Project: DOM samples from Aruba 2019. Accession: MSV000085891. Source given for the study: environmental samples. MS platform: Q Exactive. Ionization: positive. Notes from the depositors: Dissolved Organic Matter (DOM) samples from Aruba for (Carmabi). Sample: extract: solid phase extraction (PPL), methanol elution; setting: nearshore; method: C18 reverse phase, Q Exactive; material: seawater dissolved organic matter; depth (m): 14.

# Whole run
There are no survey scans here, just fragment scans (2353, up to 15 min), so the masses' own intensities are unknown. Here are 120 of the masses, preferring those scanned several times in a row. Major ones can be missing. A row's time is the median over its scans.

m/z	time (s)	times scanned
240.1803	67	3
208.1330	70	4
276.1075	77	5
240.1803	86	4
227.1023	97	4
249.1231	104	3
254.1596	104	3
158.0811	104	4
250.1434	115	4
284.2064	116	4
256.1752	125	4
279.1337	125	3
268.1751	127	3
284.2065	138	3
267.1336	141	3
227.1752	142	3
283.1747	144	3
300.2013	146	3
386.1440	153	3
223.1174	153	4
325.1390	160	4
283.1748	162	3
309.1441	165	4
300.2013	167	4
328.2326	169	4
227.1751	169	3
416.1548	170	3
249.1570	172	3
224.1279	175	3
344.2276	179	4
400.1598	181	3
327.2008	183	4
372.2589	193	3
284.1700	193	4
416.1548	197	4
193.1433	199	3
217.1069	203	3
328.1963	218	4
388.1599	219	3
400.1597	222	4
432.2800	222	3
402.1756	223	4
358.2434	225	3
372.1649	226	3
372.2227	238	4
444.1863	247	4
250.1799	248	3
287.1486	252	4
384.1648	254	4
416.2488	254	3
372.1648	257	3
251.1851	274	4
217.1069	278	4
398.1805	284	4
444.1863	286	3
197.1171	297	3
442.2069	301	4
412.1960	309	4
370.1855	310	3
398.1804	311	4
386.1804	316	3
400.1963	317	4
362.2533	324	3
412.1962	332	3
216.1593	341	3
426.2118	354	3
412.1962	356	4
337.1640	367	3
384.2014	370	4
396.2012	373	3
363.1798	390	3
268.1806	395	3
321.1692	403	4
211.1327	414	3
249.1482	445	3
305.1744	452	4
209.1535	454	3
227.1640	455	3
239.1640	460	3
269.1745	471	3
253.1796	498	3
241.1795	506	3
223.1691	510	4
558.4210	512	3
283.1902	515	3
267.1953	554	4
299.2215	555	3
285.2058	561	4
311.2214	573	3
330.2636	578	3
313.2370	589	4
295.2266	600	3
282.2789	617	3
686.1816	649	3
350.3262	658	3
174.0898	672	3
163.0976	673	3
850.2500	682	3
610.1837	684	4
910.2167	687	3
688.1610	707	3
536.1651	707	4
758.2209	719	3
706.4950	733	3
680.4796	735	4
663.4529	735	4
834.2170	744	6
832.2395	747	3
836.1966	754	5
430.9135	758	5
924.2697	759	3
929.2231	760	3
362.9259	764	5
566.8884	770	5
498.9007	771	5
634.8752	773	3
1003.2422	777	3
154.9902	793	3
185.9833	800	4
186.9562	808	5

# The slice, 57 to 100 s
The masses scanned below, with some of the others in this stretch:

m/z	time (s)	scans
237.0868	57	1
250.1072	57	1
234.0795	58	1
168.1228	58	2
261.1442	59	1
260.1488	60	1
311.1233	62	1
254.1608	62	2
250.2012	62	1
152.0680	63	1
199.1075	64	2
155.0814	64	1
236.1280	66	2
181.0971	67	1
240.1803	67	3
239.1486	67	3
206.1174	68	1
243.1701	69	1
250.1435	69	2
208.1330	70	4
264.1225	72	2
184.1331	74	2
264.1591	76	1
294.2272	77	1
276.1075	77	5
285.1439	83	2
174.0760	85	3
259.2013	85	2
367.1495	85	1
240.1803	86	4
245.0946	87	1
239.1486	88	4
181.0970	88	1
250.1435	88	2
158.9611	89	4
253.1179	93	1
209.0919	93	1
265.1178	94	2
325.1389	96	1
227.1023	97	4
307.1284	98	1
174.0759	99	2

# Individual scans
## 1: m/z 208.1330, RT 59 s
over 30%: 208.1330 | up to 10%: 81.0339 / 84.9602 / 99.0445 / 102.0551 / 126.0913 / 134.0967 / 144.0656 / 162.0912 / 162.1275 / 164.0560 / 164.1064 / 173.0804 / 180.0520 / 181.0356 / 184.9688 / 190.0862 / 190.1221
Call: The ion is C12H18NO2+.

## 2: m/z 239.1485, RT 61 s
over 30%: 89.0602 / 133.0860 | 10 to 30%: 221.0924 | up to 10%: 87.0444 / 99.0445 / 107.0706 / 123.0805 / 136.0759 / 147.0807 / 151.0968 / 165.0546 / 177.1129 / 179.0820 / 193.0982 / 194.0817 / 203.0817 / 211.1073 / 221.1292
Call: Likely formula C10H22O6 ([M+H]+, ion C10H23O6+). Likely class: Organooxygen compounds.
Assigned peaks:
  87.0444 = C4H7O2+
  89.0602 = C4H9O2+
  133.0860 = C6H13O3+

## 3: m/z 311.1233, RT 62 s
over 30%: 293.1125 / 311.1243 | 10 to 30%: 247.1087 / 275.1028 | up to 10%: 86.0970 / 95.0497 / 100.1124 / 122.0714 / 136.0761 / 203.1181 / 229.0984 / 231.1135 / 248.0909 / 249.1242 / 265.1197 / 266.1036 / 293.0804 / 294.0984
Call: Likely formula C14H18N2O6 ([M+H]+, ion C14H19N2O6+).

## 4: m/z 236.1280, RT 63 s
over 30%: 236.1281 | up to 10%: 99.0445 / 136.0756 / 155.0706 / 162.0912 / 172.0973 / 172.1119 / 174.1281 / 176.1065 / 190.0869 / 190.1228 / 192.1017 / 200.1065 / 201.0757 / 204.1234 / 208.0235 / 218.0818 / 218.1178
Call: The ion is C13H18NO3+.
Assigned peaks:
  99.0445 = C5H7O2+
  136.0756 = C8H10NO+
  155.0706 = C8H11O3+ (loss of C5H7N)
  162.0912 = C10H12NO+ (loss of C3H6O2)
  172.0973 = C8H14NO3+ (loss of C5H4)
  172.1119 = C12H14N+ (loss of CH2O2 + H2O)
  174.1281 = C12H16N+ (loss of CH2O3)
  176.1065 = C11H14NO+ (loss of C2H4O2)
  190.0869 = C11H12NO2+ (loss of C2H6O)
  190.1228 = C12H16NO+ (loss of CH2O2)
  192.1017 = C11H14NO2+ (loss of C2H4O)
  200.1065 = C13H14NO+ (loss of 2 H2O)
  218.1178 = C13H16NO2+ (loss of H2O)
  236.1281 = C13H18NO3+ (precursor)

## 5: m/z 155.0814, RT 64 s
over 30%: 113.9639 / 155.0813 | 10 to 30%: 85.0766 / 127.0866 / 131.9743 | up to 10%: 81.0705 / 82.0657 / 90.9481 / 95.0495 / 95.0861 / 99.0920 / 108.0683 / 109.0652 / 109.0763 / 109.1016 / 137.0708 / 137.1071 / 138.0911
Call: Likely formula C7H10N2O2 ([M+H]+, ion C7H11N2O2+).
Chance of each structure for C7H10N2O2 [M+H]+:
  Cyclo-prolylglycine, O=C1NCC(=O)N2CCCC12 (0.46)
  none of these (0.54)
Assigned peaks:
  81.0705 = C6H9+ (loss of CH2N2O2)
  82.0657 = C5H8N+ (loss of C2H3NO2)
  85.0766 = C4H9N2+ (loss of C3H2O2)
  95.0495 = C6H7O+ (loss of CH4N2O)
  99.0920 = C5H11N2+ (loss of C2O2)
  109.0763 = C6H9N2+ (loss of CH2O2)
  127.0866 = C6H11N2O+ (loss of CO)
  137.0708 = C7H9N2O+ (loss of H2O)
  155.0813 = C7H11N2O2+ (precursor)

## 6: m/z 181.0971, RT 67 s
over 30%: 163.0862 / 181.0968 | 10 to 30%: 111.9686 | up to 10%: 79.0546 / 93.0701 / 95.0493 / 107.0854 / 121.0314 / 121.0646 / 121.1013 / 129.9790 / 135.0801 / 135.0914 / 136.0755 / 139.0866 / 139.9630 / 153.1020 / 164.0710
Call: The ion is C9H13N2O2+. This ion alone may not settle the call.
Assigned peaks:
  79.0546 = C6H7+
  93.0701 = C7H9+ (loss of C2H4N2O2)
  95.0493 = C6H7O+ (loss of C3H6N2O)
  107.0854 = C8H11+ (loss of CH2N2O2)
  121.0646 = C8H9O+ (loss of CH4N2O)
  135.0914 = C8H11N2+ (loss of CH2O2)
  136.0755 = C8H10NO+ (loss of CH3NO)
  139.0866 = C7H11N2O+ (loss of C2H2O)
  153.1020 = C8H13N2O+ (loss of CO)
  163.0862 = C9H11N2O+ (loss of H2O)
  164.0710 = C9H10NO2+ (loss of NH3)
  181.0968 = C9H13N2O2+ (precursor)

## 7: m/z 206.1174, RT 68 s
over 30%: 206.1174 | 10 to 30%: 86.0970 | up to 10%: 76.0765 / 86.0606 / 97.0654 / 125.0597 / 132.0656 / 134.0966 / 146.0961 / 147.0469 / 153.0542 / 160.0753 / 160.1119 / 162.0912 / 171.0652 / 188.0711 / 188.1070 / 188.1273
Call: Likely formula C12H15NO2 ([M+H]+, ion C12H16NO2+).
Assigned peaks:
  76.0765 = C3H10NO+
  86.0606 = C4H8NO+
  86.0970 = C5H12N+
  97.0654 = C6H9O+
  125.0597 = C7H9O2+ (loss of C5H7N)
  134.0966 = C9H12N+ (loss of C3H4O2)
  146.0961 = C10H12N+ (loss of C2H4O2)
  160.0753 = C10H10NO+ (loss of C2H6O)
  160.1119 = C11H14N+ (loss of CH2O2)
  162.0912 = C10H12NO+ (loss of C2H4O)
  188.1070 = C12H14NO+ (loss of H2O)
  206.1174 = C12H16NO2+ (precursor)

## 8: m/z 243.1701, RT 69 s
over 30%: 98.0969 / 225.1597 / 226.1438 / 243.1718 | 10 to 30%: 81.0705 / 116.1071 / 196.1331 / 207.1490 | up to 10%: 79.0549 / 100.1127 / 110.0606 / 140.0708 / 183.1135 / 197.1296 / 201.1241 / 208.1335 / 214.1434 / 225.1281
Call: The ion is C12H23N2O3+.
Assigned peaks:
  79.0549 = C6H7+
  81.0705 = C6H9+
  98.0969 = C6H12N+
  100.1127 = C6H14N+
  110.0606 = C6H8NO+
  116.1071 = C6H14NO+
  140.0708 = C7H10NO2+
  183.1135 = C9H15N2O2+ (loss of C3H8O)
  196.1331 = C11H18NO2+ (loss of CH5NO)
  197.1296 = C10H17N2O2+ (loss of C2H6O)
  201.1241 = C9H17N2O3+ (loss of C3H6)
  207.1490 = C12H19N2O+ (loss of 2 H2O)
  208.1335 = C12H18NO2+ (loss of H2O + NH3)
  214.1434 = C11H20NO3+ (loss of CH3N)
  225.1597 = C12H21N2O2+ (loss of H2O)
  226.1438 = C12H20NO3+ (loss of NH3)
  243.1718 = C12H23N2O3+ (precursor)

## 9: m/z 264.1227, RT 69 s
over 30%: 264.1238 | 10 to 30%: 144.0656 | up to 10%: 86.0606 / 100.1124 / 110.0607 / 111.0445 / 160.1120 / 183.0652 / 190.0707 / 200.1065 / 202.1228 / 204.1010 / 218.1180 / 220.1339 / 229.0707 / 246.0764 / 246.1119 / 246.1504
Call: The ion is C14H18NO4+.
Assigned peaks:
  86.0606 = C4H8NO+
  100.1124 = C6H14N+
  110.0607 = C6H8NO+
  111.0445 = C6H7O2+
  144.0656 = C6H10NO3+
  160.1120 = C11H14N+
  183.0652 = C9H11O4+ (loss of C5H7N)
  200.1065 = C13H14NO+ (loss of CH2O2 + H2O)
  202.1228 = C13H16NO+ (loss of CH2O3)
  218.1180 = C13H16NO2+ (loss of CH2O2)
  220.1339 = C13H18NO2+ (loss of CO2)
  246.1119 = C14H16NO3+ (loss of H2O)
  264.1238 = C14H18NO4+ (precursor)

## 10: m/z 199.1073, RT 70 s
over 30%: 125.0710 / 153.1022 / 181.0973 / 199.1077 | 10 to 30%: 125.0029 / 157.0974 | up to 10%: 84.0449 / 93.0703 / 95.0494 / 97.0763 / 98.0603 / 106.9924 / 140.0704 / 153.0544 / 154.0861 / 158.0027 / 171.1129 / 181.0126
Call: The ion is C9H15N2O3+.
Assigned peaks:
  84.0449 = C4H6NO+
  95.0494 = C6H7O+
  97.0763 = C5H9N2+
  98.0603 = C5H8NO+
  125.0710 = C6H9N2O+ (loss of C3H6O2)
  140.0704 = C7H10NO2+ (loss of C2H5NO)
  153.0544 = C8H9O3+ (loss of CH6N2)
  153.1022 = C8H13N2O+ (loss of CH2O2)
  154.0861 = C8H12NO2+ (loss of CH3NO)
  157.0974 = C7H13N2O2+ (loss of C2H2O)
  171.1129 = C8H15N2O2+ (loss of CO)
  181.0973 = C9H13N2O2+ (loss of H2O)
  199.1077 = C9H15N2O3+ (precursor)

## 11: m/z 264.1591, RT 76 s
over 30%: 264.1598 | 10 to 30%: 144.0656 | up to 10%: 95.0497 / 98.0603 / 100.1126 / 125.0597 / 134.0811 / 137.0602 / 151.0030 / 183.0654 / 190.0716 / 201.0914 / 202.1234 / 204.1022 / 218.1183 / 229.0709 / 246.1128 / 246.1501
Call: The ion is C15H22NO3+.
Assigned peaks:
  95.0497 = C6H7O+
  98.0603 = C5H8NO+
  100.1126 = C6H14N+
  125.0597 = C7H9O2+
  134.0811 = C5H12NO3+
  137.0602 = C8H9O2+
  144.0656 = C6H10NO3+
  201.0914 = C13H13O2+
  202.1234 = C13H16NO+ (loss of C2H6O2)
  204.1022 = C12H14NO2+ (loss of C3H8O)
  218.1183 = C13H16NO2+ (loss of C2H6O)
  246.1501 = C15H20NO2+ (loss of H2O)
  264.1598 = C15H22NO3+ (precursor)

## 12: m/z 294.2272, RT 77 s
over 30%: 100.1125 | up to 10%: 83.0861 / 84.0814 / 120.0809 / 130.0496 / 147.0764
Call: Likely formula C14H31NO5 ([M+H]+, ion C14H32NO5+).
Chance of each structure for C14H31NO5 [M+H]+:
  NCCCCCCOCCOCCOCCOCCO (in silico) (0.14)
  none of these (0.86)
Assigned peaks:
  83.0861 = C6H11+
  84.0814 = C5H10N+
  100.1125 = C6H14N+
  120.0809 = C8H10N+

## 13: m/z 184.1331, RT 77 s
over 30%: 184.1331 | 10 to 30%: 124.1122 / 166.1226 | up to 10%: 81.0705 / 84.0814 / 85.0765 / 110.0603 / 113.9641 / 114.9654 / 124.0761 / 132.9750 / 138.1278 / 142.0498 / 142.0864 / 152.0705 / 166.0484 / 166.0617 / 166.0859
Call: The ion is C10H18NO2+.
Assigned peaks:
  81.0705 = C6H9+
  84.0814 = C5H10N+
  110.0603 = C6H8NO+ (loss of C4H10O)
  124.0761 = C7H10NO+ (loss of C3H8O)
  124.1122 = C8H14N+ (loss of C2H4O2)
  138.1278 = C9H16N+ (loss of CH2O2)
  142.0864 = C7H12NO2+ (loss of C3H6)
  166.1226 = C10H16NO+ (loss of H2O)
  184.1331 = C10H18NO2+ (precursor)

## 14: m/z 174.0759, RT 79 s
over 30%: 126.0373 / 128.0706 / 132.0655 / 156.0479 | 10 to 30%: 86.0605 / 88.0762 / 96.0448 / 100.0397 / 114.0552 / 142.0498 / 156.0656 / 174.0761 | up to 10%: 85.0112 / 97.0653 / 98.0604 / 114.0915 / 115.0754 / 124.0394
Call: Likely formula C7H11NO4 ([M+H]+, ion C7H12NO4+).
Assigned peaks:
  86.0605 = C4H8NO+ (loss of C3H4O3)
  88.0762 = C4H10NO+ (loss of C3H2O3)
  96.0448 = C5H6NO+ (loss of C2H6O3)
  97.0653 = C6H9O+ (loss of CH3NO3)
  98.0604 = C5H8NO+ (loss of C2H4O3)
  100.0397 = C4H6NO2+ (loss of C3H6O2)
  114.0552 = C5H8NO2+ (loss of C2H4O2)
  115.0754 = C6H11O2+ (loss of CHNO2)
  124.0394 = C6H6NO2+
  128.0706 = C6H10NO2+ (loss of CH2O2)
  132.0655 = C5H10NO3+ (loss of C2H2O)
  142.0498 = C6H8NO3+ (loss of CH4O)
  156.0656 = C7H10NO3+ (loss of H2O)
  174.0761 = C7H12NO4+ (precursor)

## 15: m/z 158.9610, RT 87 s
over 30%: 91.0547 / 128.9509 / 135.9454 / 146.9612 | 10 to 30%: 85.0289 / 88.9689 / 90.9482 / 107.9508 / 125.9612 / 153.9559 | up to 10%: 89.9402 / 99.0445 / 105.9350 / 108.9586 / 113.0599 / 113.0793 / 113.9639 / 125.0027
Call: Reads as inorganic or metal-containing ion.

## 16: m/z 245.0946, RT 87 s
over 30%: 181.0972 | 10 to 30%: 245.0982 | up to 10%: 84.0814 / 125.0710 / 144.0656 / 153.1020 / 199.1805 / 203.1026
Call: [M+H]+ of C10H16N2O3S; a weak lead is Cyclo(L-Pro-OMet), C[S+]([O-])CCC1NC(=O)C2CCCN2C1=O or something close to it. Likely class: Carboxylic acids and derivatives.
Assigned peaks:
  125.0710 = C6H9N2O+
  144.0656 = C6H10NO3+
  181.0972 = C9H13N2O2+ (loss of CH4OS)
  245.0982 = C10H17N2O3S+ (precursor)

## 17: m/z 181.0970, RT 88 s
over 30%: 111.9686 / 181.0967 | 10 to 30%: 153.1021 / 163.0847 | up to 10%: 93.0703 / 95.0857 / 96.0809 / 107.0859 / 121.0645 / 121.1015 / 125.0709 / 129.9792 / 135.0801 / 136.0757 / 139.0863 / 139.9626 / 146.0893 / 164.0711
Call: Tentative composition C9H13N2O2+.

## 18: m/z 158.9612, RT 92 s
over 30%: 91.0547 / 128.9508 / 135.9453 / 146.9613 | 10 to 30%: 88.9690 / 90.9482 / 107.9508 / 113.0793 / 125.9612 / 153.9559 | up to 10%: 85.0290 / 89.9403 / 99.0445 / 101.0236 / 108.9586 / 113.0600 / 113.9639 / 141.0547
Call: Likely iron adduct ion: FeC3H5NO3+.

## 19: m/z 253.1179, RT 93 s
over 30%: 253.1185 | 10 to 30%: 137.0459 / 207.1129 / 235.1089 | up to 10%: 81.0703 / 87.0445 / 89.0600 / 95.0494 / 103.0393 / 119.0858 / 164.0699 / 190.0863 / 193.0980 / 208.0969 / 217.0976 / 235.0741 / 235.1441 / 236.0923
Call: The ion is C12H17N2O4+.
Assigned peaks:
  81.0703 = C6H9+
  87.0445 = C4H7O2+
  89.0600 = C4H9O2+
  95.0494 = C6H7O+
  103.0393 = C4H7O3+
  119.0858 = C9H11+
  164.0699 = C9H10NO2+ (loss of C3H7NO2)
  190.0863 = C11H12NO2+ (loss of CH5NO2)
  193.0980 = C10H13N2O2+ (loss of C2H4O2)
  207.1129 = C11H15N2O2+ (loss of CH2O2)
  208.0969 = C11H14NO3+ (loss of CH3NO)
  217.0976 = C12H13N2O2+ (loss of 2 H2O)
  235.1089 = C12H15N2O3+ (loss of H2O)
  236.0923 = C12H14NO4+ (loss of NH3)
  253.1185 = C12H17N2O4+ (precursor)

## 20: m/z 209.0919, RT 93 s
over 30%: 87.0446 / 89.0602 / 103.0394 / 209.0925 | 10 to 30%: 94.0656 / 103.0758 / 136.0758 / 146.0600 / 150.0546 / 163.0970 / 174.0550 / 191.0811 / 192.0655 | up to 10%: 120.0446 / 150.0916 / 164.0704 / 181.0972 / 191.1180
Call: The ion is C10H13N2O3+.
Assigned peaks:
  87.0446 = C4H7O2+
  89.0602 = C4H9O2+
  94.0656 = C6H8N+
  103.0394 = C4H7O3+
  120.0446 = C7H6NO+ (loss of C3H7NO2)
  136.0758 = C8H10NO+ (loss of C2H3NO2)
  146.0600 = C9H8NO+ (loss of CH5NO2)
  150.0546 = C8H8NO2+ (loss of C2H5NO)
  150.0916 = C9H12NO+ (loss of CHNO2)
  164.0704 = C9H10NO2+ (loss of CH3NO)
  174.0550 = C10H8NO2+ (loss of H2O + NH3)
  181.0972 = C9H13N2O2+ (loss of CO)
  191.0811 = C10H11N2O2+ (loss of H2O)
  192.0655 = C10H10NO3+ (loss of NH3)
  209.0925 = C10H13N2O3+ (precursor)

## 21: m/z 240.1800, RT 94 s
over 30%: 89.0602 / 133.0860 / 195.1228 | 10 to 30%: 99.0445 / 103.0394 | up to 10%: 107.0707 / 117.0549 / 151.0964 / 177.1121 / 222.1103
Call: Likely formula C10H22O5 ([M+NH4]+, ion C10H26NO5+). Likely class: Organooxygen compounds.
Chance of each structure for C10H22O5 [M+NH4]+:
  3,6,9,12-Tetraoxatetradecan-1-ol, CCOCCOCCOCCOCCO (0.43)
  none of these (0.57)
Assigned peaks:
  89.0602 = C4H9O2+
  99.0445 = C5H7O2+
  103.0394 = C4H7O3+
  107.0707 = C4H11O3+
  117.0549 = C5H9O3+
  151.0964 = C6H15O4+ (loss of C4H11NO)
  177.1121 = C8H17O4+
  195.1228 = C8H19O5+ (loss of C2H7N)

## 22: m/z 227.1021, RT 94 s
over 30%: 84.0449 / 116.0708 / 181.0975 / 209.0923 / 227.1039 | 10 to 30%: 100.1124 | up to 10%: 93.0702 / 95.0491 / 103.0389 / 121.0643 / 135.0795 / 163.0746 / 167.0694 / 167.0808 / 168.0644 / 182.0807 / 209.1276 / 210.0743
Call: Likely formula C10H14N2O4 ([M+H]+, ion C10H15N2O4+).
Assigned peaks:
  84.0449 = C4H6NO+
  93.0702 = C7H9+
  95.0491 = C6H7O+
  103.0389 = C4H7O3+
  116.0708 = C5H10NO2+
  121.0643 = C8H9O+
  167.0808 = C8H11N2O2+ (loss of C2H4O2)
  181.0975 = C9H13N2O2+ (loss of CH2O2)
  182.0807 = C9H12NO3+ (loss of CH3NO)
  209.0923 = C10H13N2O3+ (loss of H2O)
  227.1039 = C10H15N2O4+ (precursor)

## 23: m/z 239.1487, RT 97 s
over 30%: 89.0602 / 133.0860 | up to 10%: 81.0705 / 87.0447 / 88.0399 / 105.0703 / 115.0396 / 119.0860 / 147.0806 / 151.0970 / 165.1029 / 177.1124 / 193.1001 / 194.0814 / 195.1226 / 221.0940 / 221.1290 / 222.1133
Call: [M+H]+ of C10H22O6, probably pentaethylene glycol, OCCOCCOCCOCCOCCO. Likely class: Organooxygen compounds.
Chance of each structure for C10H22O6 [M+H]+:
  pentaethylene glycol, OCCOCCOCCOCCOCCO (0.82)
  none of these (0.18)
Assigned peaks:
  89.0602 = C4H9O2+ (*CCOCCO)
  133.0860 = C6H13O3+ (*CCOCCOCCO)

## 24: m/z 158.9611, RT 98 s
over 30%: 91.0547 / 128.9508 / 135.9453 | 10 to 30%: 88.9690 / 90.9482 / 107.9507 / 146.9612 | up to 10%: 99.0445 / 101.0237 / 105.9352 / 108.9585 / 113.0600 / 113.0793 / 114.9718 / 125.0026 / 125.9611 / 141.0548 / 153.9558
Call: Likely iron adduct ion: FeC3H5NO3+.

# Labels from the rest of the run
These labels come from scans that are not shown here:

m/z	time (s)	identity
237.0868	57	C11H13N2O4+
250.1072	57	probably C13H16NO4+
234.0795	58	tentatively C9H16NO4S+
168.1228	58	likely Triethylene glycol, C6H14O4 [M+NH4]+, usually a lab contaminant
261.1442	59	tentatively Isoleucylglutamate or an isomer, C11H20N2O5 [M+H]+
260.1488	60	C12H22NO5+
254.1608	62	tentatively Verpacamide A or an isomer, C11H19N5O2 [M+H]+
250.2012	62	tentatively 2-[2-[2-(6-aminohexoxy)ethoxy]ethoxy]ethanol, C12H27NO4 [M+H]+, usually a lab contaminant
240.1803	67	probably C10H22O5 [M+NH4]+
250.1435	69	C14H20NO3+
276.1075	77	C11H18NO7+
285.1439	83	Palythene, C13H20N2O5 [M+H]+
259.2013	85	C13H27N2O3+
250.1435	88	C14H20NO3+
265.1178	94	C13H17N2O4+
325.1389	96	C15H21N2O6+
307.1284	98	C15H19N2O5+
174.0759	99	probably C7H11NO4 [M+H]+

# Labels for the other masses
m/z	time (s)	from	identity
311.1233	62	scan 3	probably C14H18N2O6 [M+H]+
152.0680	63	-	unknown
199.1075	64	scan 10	C9H15N2O3+
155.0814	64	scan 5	probably C7H10N2O2 [M+H]+
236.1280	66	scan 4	C13H18NO3+
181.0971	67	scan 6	probably C9H13N2O2+
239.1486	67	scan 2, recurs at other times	probably C10H22O6 [M+H]+ (perhaps background, or a peak's tail)
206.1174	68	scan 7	probably C12H15NO2 [M+H]+
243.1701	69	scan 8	C12H23N2O3+
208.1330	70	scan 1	probably C12H18NO2+
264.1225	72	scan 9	C14H18NO4+
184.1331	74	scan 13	C10H18NO2+
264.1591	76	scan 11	C15H22NO3+
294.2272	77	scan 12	probably C14H31NO5 [M+H]+
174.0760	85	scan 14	probably C7H11NO4 [M+H]+
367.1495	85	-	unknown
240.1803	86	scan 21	probably C10H22O5 [M+NH4]+
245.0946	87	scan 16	tentatively Cyclo(L-Pro-OMet) or an isomer, C10H16N2O3S [M+H]+
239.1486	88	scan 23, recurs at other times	likely pentaethylene glycol, C10H22O6 [M+H]+, usually a lab contaminant (perhaps background, or a peak's tail)
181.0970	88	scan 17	tentatively C9H13N2O2+
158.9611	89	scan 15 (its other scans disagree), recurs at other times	probably an inorganic or metal-containing ion (perhaps background, or a peak's tail)
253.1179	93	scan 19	C12H17N2O4+
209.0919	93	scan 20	C10H13N2O3+
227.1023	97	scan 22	probably C10H14N2O4 [M+H]+